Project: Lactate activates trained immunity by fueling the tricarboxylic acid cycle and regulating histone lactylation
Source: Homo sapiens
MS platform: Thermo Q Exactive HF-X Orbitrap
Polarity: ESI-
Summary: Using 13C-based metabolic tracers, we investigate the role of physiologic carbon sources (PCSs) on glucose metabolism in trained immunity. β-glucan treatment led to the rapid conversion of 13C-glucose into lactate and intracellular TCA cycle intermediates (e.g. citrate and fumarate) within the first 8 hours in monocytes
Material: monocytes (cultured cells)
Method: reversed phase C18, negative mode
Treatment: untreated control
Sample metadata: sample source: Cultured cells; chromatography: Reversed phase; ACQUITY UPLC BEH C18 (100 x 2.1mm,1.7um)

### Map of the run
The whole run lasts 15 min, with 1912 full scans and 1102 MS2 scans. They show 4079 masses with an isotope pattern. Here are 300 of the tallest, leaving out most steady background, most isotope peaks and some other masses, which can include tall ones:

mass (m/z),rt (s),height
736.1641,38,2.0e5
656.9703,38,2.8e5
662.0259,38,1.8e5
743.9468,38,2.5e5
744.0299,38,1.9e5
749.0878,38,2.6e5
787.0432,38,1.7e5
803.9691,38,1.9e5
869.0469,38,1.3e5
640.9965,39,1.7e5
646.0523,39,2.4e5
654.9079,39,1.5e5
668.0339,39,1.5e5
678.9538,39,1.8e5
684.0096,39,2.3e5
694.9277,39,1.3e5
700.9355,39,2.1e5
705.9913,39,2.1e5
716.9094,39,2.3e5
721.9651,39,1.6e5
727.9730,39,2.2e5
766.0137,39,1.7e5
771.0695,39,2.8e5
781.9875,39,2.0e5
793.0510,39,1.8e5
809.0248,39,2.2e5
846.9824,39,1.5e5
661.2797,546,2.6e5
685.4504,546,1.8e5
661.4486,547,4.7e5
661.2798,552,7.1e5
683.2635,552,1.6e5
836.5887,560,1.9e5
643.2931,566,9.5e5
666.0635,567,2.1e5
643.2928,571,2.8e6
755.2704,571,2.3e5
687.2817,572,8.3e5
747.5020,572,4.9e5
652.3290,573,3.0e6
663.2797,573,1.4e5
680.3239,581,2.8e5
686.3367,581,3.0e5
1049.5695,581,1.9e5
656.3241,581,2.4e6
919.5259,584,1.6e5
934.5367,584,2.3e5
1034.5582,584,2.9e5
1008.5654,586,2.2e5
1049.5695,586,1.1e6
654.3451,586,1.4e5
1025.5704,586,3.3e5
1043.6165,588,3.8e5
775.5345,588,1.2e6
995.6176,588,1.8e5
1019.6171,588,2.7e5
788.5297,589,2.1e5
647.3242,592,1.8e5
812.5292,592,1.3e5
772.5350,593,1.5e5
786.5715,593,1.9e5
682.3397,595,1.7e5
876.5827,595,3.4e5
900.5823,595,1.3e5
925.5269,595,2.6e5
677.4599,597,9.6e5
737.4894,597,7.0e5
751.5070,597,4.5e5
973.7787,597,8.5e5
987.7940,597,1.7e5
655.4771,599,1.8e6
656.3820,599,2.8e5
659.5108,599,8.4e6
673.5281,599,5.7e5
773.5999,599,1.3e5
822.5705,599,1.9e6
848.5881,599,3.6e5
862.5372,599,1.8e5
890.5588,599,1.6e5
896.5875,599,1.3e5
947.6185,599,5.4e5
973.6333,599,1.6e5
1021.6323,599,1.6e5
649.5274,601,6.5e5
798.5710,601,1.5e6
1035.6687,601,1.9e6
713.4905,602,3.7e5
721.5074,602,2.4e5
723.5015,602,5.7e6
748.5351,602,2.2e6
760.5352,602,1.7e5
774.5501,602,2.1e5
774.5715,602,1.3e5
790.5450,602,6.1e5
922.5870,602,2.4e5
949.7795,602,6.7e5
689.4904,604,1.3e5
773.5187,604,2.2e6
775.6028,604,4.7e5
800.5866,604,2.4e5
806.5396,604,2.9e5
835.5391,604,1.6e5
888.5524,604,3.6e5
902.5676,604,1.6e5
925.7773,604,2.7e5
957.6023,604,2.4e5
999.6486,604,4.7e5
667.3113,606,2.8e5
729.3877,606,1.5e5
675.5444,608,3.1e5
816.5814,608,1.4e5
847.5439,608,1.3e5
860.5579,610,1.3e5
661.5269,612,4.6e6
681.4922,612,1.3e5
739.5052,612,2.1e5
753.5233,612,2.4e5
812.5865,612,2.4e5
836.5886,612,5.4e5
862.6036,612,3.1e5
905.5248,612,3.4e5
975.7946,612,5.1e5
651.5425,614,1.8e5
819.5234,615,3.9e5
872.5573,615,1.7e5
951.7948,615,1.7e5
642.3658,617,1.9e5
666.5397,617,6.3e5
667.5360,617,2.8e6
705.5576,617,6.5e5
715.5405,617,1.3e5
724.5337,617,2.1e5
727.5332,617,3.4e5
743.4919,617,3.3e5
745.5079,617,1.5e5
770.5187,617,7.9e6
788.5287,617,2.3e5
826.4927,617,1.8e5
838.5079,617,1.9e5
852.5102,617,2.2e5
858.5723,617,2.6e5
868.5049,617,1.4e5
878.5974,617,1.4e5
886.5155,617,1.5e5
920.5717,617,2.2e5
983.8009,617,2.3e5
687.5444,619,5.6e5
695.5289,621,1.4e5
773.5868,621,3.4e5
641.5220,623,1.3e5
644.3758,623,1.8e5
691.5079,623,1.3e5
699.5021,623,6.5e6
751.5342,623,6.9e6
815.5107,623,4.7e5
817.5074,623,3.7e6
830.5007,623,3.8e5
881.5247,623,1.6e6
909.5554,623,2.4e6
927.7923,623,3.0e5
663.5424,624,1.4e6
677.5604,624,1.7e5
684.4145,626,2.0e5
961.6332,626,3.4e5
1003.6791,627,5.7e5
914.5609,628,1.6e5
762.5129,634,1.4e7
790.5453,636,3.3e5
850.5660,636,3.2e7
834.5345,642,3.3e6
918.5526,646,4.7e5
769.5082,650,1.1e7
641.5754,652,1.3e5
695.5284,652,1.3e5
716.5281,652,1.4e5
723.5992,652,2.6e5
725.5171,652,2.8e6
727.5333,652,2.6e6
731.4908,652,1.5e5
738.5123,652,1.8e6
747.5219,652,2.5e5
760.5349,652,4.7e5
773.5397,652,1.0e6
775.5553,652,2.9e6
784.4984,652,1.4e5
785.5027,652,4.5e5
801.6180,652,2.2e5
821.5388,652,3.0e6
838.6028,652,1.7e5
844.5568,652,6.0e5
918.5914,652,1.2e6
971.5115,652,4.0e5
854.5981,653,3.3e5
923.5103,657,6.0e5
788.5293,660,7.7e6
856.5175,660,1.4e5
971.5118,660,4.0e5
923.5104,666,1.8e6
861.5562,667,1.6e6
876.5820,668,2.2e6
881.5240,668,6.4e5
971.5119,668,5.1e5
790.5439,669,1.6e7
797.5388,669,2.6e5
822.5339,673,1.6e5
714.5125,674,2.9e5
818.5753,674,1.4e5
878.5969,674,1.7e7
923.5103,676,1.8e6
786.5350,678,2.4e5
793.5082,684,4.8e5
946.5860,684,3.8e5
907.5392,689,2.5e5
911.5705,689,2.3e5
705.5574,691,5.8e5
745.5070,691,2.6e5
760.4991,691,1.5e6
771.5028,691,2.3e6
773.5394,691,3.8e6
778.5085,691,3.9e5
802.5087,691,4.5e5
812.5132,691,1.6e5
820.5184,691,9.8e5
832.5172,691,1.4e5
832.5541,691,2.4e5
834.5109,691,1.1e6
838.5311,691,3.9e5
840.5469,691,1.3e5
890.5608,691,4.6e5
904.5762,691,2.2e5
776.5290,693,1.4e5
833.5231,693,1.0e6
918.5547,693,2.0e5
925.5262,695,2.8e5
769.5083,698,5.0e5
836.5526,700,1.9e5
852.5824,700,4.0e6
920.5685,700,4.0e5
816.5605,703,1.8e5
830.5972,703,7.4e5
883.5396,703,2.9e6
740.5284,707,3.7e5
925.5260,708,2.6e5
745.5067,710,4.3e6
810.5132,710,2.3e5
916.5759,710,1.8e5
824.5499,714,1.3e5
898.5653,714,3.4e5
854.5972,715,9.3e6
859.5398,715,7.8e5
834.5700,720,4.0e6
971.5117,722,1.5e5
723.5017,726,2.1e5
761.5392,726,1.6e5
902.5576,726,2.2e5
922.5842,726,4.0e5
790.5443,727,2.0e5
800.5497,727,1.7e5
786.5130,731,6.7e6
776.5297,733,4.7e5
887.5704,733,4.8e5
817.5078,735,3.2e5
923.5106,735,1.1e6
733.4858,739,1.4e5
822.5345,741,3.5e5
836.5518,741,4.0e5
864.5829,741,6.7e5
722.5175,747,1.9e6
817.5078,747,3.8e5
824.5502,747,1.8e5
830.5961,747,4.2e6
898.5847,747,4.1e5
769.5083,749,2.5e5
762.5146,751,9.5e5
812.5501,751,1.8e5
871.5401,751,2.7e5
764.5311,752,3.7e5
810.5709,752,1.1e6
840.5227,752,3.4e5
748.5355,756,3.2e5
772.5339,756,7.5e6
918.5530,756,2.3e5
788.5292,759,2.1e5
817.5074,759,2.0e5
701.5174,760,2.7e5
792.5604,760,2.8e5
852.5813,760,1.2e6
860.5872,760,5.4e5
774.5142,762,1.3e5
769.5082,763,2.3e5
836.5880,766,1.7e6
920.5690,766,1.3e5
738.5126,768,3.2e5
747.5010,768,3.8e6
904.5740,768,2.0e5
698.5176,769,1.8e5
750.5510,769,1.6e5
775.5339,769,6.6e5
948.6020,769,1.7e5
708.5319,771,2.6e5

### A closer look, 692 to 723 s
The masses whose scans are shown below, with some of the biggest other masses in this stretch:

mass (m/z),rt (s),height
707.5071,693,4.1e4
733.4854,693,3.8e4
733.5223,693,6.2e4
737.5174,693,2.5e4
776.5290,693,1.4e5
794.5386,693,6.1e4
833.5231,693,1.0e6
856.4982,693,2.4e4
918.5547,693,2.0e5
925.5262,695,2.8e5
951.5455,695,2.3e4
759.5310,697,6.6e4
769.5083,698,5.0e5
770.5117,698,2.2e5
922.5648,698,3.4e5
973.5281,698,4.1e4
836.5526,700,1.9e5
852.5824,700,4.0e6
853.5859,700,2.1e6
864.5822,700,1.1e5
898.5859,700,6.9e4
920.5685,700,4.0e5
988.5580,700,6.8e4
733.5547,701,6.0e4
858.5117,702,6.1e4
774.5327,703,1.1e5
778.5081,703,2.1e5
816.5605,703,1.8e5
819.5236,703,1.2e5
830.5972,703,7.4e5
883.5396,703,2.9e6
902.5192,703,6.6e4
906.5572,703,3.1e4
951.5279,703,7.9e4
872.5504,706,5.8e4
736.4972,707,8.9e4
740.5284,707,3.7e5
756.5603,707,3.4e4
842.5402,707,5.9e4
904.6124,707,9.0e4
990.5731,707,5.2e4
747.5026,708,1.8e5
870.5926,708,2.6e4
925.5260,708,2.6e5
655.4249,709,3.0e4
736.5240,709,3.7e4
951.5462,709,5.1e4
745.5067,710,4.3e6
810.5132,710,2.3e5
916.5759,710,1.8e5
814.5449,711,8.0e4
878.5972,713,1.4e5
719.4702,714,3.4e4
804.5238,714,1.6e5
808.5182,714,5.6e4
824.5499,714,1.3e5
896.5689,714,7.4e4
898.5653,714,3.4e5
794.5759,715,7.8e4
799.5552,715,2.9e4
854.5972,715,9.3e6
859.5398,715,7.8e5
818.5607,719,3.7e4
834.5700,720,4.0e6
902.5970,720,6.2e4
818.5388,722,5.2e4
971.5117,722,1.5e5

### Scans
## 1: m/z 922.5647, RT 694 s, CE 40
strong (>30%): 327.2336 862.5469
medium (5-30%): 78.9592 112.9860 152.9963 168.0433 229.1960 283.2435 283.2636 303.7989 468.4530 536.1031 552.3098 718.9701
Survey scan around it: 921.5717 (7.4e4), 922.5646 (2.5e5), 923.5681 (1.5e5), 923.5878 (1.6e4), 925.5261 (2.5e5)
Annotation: Level 3: PC 22:6_22:6 | C52H80NO8P | [M+HCOO]-. Chain lengths come from the fragments; sn-positions and double-bond positions are open.
Assigned peaks: 552.3098 C29H47NO7P- | 327.2336 C22H31O2- | 283.2636 C18H35O2- | 283.2435 C21H31- | 229.1960 C17H25- | 168.0433 C4H11NO4P- | 152.9963 C3H6O5P- | 78.9592 O3P-

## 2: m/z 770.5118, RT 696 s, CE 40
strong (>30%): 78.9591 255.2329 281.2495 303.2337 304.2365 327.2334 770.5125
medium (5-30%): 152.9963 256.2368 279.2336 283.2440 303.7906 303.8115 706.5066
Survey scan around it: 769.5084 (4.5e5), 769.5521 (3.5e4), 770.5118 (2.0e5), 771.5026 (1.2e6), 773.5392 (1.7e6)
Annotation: Best ion formula, uncertain: C42H74O10P-.

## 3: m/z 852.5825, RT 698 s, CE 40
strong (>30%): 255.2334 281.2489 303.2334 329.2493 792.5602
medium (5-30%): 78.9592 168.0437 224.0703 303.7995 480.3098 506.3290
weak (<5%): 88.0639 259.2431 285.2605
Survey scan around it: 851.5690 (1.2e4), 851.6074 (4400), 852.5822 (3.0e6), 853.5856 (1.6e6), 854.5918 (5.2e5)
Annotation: Fragments are those of a phosphatidylcholine. Mass fits PC 38:5, C46H82NO8P, as [M+HCOO]-.
Assigned peaks: 792.5602 C45H79NO8P- (loss of C2H4O2) | 480.3098 C23H47NO7P- | 329.2493 C22H33O2- | 303.2334 C20H31O2- | 281.2489 C18H33O2- | 255.2334 C16H31O2- | 224.0703 C7H15NO5P- | 168.0437 C4H11NO4P- | 78.9592 O3P-

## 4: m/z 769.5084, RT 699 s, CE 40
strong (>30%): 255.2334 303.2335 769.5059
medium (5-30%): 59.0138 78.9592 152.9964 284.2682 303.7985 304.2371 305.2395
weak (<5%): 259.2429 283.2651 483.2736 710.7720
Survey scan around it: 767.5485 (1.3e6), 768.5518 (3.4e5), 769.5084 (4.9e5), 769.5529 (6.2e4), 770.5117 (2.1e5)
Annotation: Lipid: PG 16:0_20:4 (C42H75O10P, [M-H]-). Chain lengths come from the fragments; sn-positions and double-bond positions are open.
Assigned peaks: 769.5059 precursor | 483.2736 C22H44O9P- | 303.2335 C20H31O2- | 283.2651 C18H35O2- | 255.2334 C16H31O2- | 152.9964 C3H6O5P- | 78.9592 O3P- | 59.0138 C2H3O2-

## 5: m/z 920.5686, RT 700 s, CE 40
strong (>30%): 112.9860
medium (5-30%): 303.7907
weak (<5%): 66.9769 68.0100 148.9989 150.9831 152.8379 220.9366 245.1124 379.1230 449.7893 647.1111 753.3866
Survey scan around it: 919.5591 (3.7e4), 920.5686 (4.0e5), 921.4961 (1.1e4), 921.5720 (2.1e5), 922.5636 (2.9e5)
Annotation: Comes out with scan 3, and the two masses fit one molecule, C46H82NO8P, as [M+HCOO]- there and [M+HCOO+HCOONa]- here. So this ion is probably C48H84NNaO12P-.
Assigned peaks: 112.9860 C2H2NaO4-

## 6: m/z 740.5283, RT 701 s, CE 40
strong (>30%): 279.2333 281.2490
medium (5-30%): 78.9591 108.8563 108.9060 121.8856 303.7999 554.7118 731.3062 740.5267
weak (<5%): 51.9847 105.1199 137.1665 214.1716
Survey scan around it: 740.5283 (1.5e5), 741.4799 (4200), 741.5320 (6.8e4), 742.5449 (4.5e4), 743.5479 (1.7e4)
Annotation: Ranked ion formulas (unconfirmed): C41H75NO8P-, score 0.78. The first would be C41H76NO8P as [M-H]-. Assuming C41H75NO8P-: fragments: 281.2490 C18H33O2-, 279.2333 C18H31O2-, 78.9591 O3P-. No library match.

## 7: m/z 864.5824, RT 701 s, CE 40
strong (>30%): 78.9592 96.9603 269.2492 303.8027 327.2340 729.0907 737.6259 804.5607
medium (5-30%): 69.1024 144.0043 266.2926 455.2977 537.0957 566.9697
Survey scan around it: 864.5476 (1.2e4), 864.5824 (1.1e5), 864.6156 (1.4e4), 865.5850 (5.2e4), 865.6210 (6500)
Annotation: The fragments point to phosphatidylcholine: PC 17:0_22:6, C47H82NO8P, [M+HCOO]-. Chain lengths come from the fragments; sn-positions and double-bond positions are open.
Assigned peaks: 455.2977 C32H39O2- | 327.2340 C22H31O2- | 269.2492 C17H33O2- | 78.9592 O3P-

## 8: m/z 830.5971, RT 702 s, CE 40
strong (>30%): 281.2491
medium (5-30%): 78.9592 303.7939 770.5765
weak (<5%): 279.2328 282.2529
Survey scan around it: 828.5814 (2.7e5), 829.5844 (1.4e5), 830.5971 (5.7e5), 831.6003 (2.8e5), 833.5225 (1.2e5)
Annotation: Fragments are those of a phosphatidylcholine. Mass fits PC 18:1_18:1, C44H84NO8P, as [M+HCOO]-. Chain lengths come from the fragments; sn-positions and double-bond positions are open.
Assigned peaks: 281.2491 C18H33O2- | 78.9592 O3P-

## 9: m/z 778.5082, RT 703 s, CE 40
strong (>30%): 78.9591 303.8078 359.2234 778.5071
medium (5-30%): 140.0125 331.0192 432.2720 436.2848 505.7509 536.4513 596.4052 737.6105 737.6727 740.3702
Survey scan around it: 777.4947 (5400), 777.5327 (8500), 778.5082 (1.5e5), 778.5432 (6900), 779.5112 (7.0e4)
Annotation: Best ion formula, uncertain: C43H73NO9P-. Estimated probability 0.56.
Assigned peaks: 778.5071 precursor | 432.2720 C18H43NO8P- | 359.2234 C22H31O4- | 140.0125 C2H7NO4P- | 78.9591 O3P-

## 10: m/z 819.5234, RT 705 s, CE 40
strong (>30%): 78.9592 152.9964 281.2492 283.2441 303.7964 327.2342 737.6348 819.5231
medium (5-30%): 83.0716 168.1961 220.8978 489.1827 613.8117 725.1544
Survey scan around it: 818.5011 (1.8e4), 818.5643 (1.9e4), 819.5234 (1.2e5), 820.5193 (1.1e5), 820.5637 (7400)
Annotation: Lipid: PG 18:1_22:6 (C46H77O10P, [M-H]-).
Assigned peaks: 819.5231 precursor | 327.2342 C22H31O2- | 283.2441 C21H31- | 281.2492 C18H33O2- | 152.9964 C3H6O5P- | 78.9592 O3P-

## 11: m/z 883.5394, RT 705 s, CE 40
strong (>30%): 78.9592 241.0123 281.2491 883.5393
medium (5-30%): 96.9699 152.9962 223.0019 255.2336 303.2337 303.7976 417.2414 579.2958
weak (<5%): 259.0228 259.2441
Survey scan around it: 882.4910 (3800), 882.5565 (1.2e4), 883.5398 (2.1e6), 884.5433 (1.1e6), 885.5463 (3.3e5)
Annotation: [M-H]- of PI 18:1_20:4, C47H81O13P (rule-based lipid annotation). Chain lengths come from the fragments; sn-positions and double-bond positions are open.
Assigned peaks: 883.5393 precursor | 579.2958 C27H48O11P- | 417.2414 C21H38O6P- | 303.2337 C20H31O2- | 281.2491 C18H33O2- | 255.2336 C16H31O2- | 241.0123 C6H10O8P- | 223.0019 C6H8O7P- | 152.9962 C3H6O5P- | 96.9699 H2O4P- | 78.9592 O3P-

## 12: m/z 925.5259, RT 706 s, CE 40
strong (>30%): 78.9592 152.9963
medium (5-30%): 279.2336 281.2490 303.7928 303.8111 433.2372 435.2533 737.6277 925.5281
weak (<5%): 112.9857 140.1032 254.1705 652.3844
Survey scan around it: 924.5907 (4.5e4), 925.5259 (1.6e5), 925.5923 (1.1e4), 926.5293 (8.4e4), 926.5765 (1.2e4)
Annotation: C45H83O15P2-; most likely C45H84O15P2 as [M-H]-. No structure assigned. Estimated probability 0.88. Likely class: Glycerophospholipids.
Assigned peaks: 925.5281 precursor | 281.2490 C18H33O2- | 279.2336 C18H31O2- | 152.9963 C3H6O5P- | 78.9592 O3P-

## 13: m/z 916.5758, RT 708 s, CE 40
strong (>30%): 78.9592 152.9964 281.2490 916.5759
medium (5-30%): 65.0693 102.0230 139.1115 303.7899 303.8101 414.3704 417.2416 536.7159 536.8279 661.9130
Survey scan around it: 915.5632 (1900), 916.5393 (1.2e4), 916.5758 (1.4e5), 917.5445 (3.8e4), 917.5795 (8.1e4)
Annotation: Best ion formula, uncertain: C51H83NO11P-. Another ion of the same compound would help confirm this. Estimated probability 0.70.
Assigned peaks: 916.5759 precursor | 417.2416 C21H38O6P- | 281.2490 C18H33O2- | 152.9964 C3H6O5P- | 78.9592 O3P-

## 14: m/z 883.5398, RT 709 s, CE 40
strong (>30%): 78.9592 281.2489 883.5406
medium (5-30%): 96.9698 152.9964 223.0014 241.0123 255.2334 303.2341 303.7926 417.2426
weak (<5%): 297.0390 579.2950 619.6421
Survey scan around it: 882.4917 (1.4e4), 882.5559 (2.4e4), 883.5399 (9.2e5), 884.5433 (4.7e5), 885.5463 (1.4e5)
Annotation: The fragments point to phosphatidylinositol: PI 18:1_20:4, C47H81O13P, [M-H]-.
Assigned peaks: 883.5406 precursor | 579.2950 C27H48O11P- | 303.2341 C20H31O2- | 297.0390 C9H14O9P- | 281.2489 C18H33O2- | 255.2334 C16H31O2- | 241.0123 C6H10O8P- | 223.0014 C6H8O7P- | 152.9964 C3H6O5P- | 96.9698 H2O4P- | 78.9592 O3P-

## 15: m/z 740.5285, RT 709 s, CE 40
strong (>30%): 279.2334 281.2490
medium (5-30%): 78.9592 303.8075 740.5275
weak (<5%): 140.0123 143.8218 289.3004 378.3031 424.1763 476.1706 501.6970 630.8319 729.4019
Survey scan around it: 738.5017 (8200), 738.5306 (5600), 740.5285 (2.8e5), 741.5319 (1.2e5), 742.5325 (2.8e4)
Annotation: Lipid: PE 18:1_18:2 (C41H76NO8P, [M-H]-).
Assigned peaks: 740.5275 precursor | 281.2490 C18H33O2- | 279.2334 C18H31O2- | 140.0123 C2H7NO4P- | 78.9592 O3P-

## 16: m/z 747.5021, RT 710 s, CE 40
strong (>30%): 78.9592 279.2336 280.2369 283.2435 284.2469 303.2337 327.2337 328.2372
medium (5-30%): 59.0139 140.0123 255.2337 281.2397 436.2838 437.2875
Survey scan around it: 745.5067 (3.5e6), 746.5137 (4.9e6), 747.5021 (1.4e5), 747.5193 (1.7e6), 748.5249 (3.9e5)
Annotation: C43H72O8P-; most likely C43H73O8P as [M-H]-. No structure assigned. Estimated probability 0.81. The spectrum may be mixed.
Assigned peaks: 327.2337 C22H31O2- | 303.2337 C20H31O2- | 283.2435 C21H31- | 279.2336 C18H31O2- | 255.2337 C16H31O2- | 140.0123 C6H4O4-• | 78.9592 O3P- | 59.0139 C2H3O2-
Candidates for C43H73O8P [M-H]-, with the chance of each: CCC=CCC=CCC=CCC=CCCCCCCC(=O)OC(COC(=O)CCCCCCCC=CCC=CCCCCC)COP(=O)(O)OCC, p=23% | CCC=CCC=CCC=CCC=CCC=CCC=CCCC(=O)OC(COC(=O)CCCCCCCCCCCCCCCC)COP(=O)(O)OC, p=5% | other, p=72%

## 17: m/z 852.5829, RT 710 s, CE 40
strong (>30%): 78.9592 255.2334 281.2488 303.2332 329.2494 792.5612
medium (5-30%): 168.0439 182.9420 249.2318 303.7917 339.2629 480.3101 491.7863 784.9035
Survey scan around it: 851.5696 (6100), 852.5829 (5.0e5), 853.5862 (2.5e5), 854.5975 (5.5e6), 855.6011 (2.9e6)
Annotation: Appears at about the same time as scan 8, and the two masses fit one molecule, C44H84NO8P, as [M+HCOO]- there and [M-H+HCOONa]- here. Without that clue: Level 3: PC 38:5 | C46H82NO8P | [M+HCOO]-.
Assigned peaks: 480.3101 C23H47NO7P- | 329.2494 C22H33O2- | 303.2332 C20H31O2- | 281.2488 C18H33O2- | 255.2334 C16H31O2- | 168.0439 C4H11NO4P- | 78.9592 O3P-

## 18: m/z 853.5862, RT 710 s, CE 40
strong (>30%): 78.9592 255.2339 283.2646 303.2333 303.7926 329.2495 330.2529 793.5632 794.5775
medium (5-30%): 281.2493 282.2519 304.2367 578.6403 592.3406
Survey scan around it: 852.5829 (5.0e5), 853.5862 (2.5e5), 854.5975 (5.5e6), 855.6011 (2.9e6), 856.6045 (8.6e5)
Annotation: [M+HCOO]- of PC 38:5, C46H82NO8P. What was isolated is the M+1 isotope of that ion. Estimated probability 0.93.

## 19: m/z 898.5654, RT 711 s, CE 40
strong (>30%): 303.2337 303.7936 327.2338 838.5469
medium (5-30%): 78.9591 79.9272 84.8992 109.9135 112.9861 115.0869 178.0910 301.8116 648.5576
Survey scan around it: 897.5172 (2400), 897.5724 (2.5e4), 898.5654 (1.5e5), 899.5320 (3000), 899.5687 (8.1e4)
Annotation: phosphatidylcholine; PC 20:4_22:6; C50H80NO8P; [M+HCOO]-. Chain lengths come from the fragments; sn-positions and double-bond positions are open.
Assigned peaks: 648.5576 C40H74NO5- | 327.2338 C22H31O2- | 303.2337 C20H31O2- | 78.9591 O3P-

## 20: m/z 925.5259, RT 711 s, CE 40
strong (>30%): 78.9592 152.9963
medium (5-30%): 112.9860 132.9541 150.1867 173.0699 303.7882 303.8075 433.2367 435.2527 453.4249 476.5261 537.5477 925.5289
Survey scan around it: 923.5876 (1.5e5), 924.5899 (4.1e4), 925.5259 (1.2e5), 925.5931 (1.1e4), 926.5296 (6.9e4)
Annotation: C45H83O15P2-; most likely C44H82O13P2 as [M+HCOO]-. No structure assigned. Estimated probability 0.73.
Assigned peaks: 925.5289 precursor | 433.2367 C21H38O7P- | 152.9963 C3H6O5P- | 78.9592 O3P-
Candidates for C44H82O13P2 [M+HCOO]-, with the chance of each: CCCCCC=CCC=CCC=CCCCCCCC(=O)OC(COC(=O)CCCCCCCCCCCCCCCCC)COP(=O)(O)OCC(O)COP(=O)(O)O, p=7% | PGP(18:0/20:3(5Z,8Z,11Z)), CCCCCCCCC=CCC=CCC=CCCCC(=O)OC(COC(=O)CCCCCCCCCCCCCCCCC)COP(=O)(O)OCC(O)COP(=O)(O)O, p=6% | other, p=87%

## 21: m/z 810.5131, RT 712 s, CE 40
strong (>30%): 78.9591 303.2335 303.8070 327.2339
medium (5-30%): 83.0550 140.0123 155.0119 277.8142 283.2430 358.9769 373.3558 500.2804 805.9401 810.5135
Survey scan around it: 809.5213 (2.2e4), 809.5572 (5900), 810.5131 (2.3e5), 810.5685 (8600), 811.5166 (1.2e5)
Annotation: [M-H]- of PE 20:4_22:6, C47H74NO8P (rule-based lipid annotation). Chain lengths come from the fragments; sn-positions and double-bond positions are open.
Assigned peaks: 810.5135 precursor | 327.2339 C22H31O2- | 303.2335 C20H31O2- | 283.2430 C21H31- | 155.0119 C3H8O5P- | 140.0123 C2H7NO4P- | 78.9591 O3P-

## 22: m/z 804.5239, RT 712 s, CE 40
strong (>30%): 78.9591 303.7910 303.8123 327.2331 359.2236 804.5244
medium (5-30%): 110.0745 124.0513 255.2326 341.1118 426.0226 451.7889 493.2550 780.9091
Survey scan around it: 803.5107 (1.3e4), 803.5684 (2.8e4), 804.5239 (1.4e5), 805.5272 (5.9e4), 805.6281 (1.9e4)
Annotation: Best ion formula, uncertain: C45H75NO9P-. Another ion of the same compound would help confirm this.

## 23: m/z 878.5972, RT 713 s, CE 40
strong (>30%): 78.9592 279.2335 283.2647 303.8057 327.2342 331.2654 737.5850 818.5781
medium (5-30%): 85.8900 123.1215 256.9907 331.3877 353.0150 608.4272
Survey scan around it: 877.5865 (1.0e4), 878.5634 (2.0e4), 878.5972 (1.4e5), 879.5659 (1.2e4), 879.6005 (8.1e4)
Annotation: Lipid: PC 40:6 (C48H84NO8P, [M+HCOO]-). Sum composition; the individual chains are not resolved.
Assigned peaks: 737.5850 C44H82O6P- (loss of C5H3NO4) | 331.2654 C22H35O2- | 327.2342 C22H31O2- | 283.2647 C18H35O2- | 279.2335 C18H31O2- | 78.9592 O3P-

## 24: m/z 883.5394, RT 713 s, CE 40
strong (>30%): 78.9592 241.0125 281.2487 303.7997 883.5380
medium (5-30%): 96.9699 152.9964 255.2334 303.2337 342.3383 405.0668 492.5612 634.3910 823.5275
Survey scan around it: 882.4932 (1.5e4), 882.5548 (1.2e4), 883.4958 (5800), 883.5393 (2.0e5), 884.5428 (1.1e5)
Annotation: PI 18:1_20:4, C47H81O13P, [M-H]-; phosphatidylinositol by its class-specific fragments. Double-bond positions are not determined.
Assigned peaks: 883.5380 precursor | 303.2337 C20H31O2- | 281.2487 C18H33O2- | 255.2334 C16H31O2- | 241.0125 C6H10O8P- | 152.9964 C3H6O5P- | 96.9699 H2O4P- | 78.9592 O3P-

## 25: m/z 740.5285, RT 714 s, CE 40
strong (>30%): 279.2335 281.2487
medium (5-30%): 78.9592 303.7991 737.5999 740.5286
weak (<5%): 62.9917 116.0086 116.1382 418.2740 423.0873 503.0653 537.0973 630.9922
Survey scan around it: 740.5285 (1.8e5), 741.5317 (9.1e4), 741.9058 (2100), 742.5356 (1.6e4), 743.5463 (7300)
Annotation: Ranked ion formulas (unconfirmed): C41H75NO8P-, score 0.91. The first would be C41H76NO8P as [M-H]-. Assuming C41H75NO8P-: fragment formulas: 418.2740 C21H41NO5P-, 281.2487 C18H33O2-, 279.2335 C18H31O2-, 78.9592 O3P-. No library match.

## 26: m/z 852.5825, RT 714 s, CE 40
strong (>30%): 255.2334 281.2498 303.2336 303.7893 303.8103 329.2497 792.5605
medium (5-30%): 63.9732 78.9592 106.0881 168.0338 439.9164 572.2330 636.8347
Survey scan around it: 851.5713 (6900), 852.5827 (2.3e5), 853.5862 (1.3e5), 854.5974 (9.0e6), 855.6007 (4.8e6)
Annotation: This mass peaks at the same time as that of scan 8, and together they fit one molecule, C44H84NO8P, as [M+HCOO]- there and [M-H+HCOONa]- here. Going by this scan only: PC 38:5, C46H82NO8P, [M+HCOO]-; phosphatidylcholine by its class-specific fragments. Sum composition; the individual chains are not resolved.
Assigned peaks: 329.2497 C22H33O2- | 303.2336 C20H31O2- | 281.2498 C18H33O2- | 255.2334 C16H31O2- | 106.0881 C4H12NO2- | 78.9592 O3P-

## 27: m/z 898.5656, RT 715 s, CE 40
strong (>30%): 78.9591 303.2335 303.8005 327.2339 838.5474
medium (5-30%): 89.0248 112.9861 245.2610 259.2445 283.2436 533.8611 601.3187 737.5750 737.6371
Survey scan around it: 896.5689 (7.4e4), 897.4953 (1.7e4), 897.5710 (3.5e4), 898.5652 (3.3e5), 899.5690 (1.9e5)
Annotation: PC 20:4_22:6, C50H80NO8P, [M+HCOO]-; phosphatidylcholine by its class-specific fragments.
Assigned peaks: 737.5750 C47H77O6- (loss of C4H4NO4P) | 327.2339 C22H31O2- | 303.2335 C20H31O2- | 283.2436 C21H31- | 259.2445 C19H31- | 89.0248 C3H5O3- | 78.9591 O3P-

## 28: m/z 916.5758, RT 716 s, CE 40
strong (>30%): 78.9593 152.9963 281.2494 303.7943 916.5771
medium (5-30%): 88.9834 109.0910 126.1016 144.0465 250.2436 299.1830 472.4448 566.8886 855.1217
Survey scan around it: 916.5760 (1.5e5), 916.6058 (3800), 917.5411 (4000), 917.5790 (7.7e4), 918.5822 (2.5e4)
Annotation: Best ion formula, uncertain: C51H83NO11P-. Another ion of the same compound would help confirm this. Estimated probability 0.72.
Assigned peaks: 916.5771 precursor | 281.2494 C18H33O2- | 152.9963 C3H6O5P- | 144.0465 C9H6NO- | 78.9593 O3P-

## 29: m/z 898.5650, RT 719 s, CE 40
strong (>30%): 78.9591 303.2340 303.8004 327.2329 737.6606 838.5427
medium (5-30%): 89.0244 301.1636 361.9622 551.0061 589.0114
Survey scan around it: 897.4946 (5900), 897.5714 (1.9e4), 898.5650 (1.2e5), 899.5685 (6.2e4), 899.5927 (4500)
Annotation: Level 3: PC 20:4_22:6 | C50H80NO8P | [M+HCOO]-.
Assigned peaks: 838.5427 C49H77NO8P- (loss of C2H4O2) | 327.2329 C22H31O2- | 303.2340 C20H31O2- | 89.0244 C3H5O3- | 78.9591 O3P-

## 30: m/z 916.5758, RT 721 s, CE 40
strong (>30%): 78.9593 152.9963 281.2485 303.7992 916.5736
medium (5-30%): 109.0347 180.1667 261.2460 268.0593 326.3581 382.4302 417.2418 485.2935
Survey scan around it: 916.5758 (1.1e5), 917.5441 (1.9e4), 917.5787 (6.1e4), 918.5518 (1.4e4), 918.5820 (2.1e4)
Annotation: Best ion formula, uncertain: C51H83NO11P-. Another ion of the same compound would help confirm this. Estimated probability 0.65.
Assigned peaks: 916.5736 precursor | 485.2935 C29H41O6- | 417.2418 C21H38O6P- | 281.2485 C18H33O2- | 268.0593 C8H15NO7P- | 261.2460 C18H31N-• | 152.9963 C3H6O5P- | 78.9593 O3P-

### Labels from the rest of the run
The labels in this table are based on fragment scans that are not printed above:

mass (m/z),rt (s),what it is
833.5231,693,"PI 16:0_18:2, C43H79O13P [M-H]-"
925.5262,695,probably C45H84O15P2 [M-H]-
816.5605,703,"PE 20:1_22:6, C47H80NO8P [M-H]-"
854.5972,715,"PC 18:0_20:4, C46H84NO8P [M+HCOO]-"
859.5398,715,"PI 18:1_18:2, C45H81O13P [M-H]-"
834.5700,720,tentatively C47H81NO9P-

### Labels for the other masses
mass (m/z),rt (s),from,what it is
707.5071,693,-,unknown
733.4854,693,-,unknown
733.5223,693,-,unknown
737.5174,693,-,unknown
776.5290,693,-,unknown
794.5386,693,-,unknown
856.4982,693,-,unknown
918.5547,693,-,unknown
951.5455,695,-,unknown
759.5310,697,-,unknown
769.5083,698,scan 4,"PG 16:0_20:4 or its isomer BMP, C42H75O10P [M-H]-"
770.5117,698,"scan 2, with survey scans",probably an isotope peak of 769.5083
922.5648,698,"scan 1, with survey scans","probably an isotope peak of 920.5685, and not the ion that its scan alone suggests"
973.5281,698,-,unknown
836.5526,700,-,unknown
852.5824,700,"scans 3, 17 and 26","PC 38:5, C46H82NO8P [M+HCOO]-"
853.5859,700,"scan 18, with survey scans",probably an isotope peak of 852.5824
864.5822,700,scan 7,"PC 17:0_22:6, C47H82NO8P [M+HCOO]-"
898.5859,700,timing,probably [M+HCOO+HCOONa]- of the molecule that gives 830.5972 (PC 18:1_18:1)
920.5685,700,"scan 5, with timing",probably [M+HCOO+HCOONa]- of the molecule that gives 852.5824 (PC 38:5)
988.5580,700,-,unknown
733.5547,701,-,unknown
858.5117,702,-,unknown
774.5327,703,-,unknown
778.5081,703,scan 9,tentatively C43H73NO9P-
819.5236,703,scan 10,"PG 18:1_22:6 or its isomer BMP, C46H77O10P [M-H]-"
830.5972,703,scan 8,"PC 18:1_18:1, C44H84NO8P [M+HCOO]-"
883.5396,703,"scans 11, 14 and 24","PI 18:1_20:4, C47H81O13P [M-H]-"
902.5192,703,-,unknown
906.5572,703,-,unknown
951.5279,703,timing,probably [M-H+HCOONa]- of the molecule that gives 883.5396 (PI 18:1_20:4)
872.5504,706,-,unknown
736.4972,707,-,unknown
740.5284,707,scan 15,"PE 18:1_18:2, C41H76NO8P [M-H]-"
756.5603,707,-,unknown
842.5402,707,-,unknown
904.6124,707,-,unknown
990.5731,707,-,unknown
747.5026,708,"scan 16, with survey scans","probably an isotope peak of 745.5067, and not the ion that its scan alone suggests"
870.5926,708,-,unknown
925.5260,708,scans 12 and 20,probably C45H84O15P2 [M-H]-
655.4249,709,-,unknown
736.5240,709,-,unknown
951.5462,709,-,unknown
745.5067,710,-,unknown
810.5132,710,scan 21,"PE 20:4_22:6, C47H74NO8P [M-H]-"
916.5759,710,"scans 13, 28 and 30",tentatively C51H83NO11P-
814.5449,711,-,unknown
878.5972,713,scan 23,"PC 40:6, C48H84NO8P [M+HCOO]-"
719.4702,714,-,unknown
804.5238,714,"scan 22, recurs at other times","tentatively C45H75NO9P- (perhaps background, or a peak's tail)"
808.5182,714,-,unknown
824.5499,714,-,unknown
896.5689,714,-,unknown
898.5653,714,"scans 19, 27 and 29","PC 20:4_22:6, C50H80NO8P [M+HCOO]-"
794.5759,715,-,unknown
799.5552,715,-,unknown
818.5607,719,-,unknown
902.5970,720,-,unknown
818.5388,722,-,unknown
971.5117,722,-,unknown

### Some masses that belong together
- At 700 s, 2 masses probably come from one molecule, PC 38:5 (C46H82NO8P): 852.5824 [M+HCOO]- and 920.5685 [M+HCOO+HCOONa]-.
- At 703 s, 2 masses probably come from one molecule, PI 18:1_20:4 (C47H81O13P): 883.5396 [M-H]- and 951.5279 [M-H+HCOONa]-.
- At 703 s, 2 masses probably come from one molecule, PC 18:1_18:1 (C44H84NO8P): 830.5972 [M+HCOO]- and 898.5859 [M+HCOO+HCOONa]-.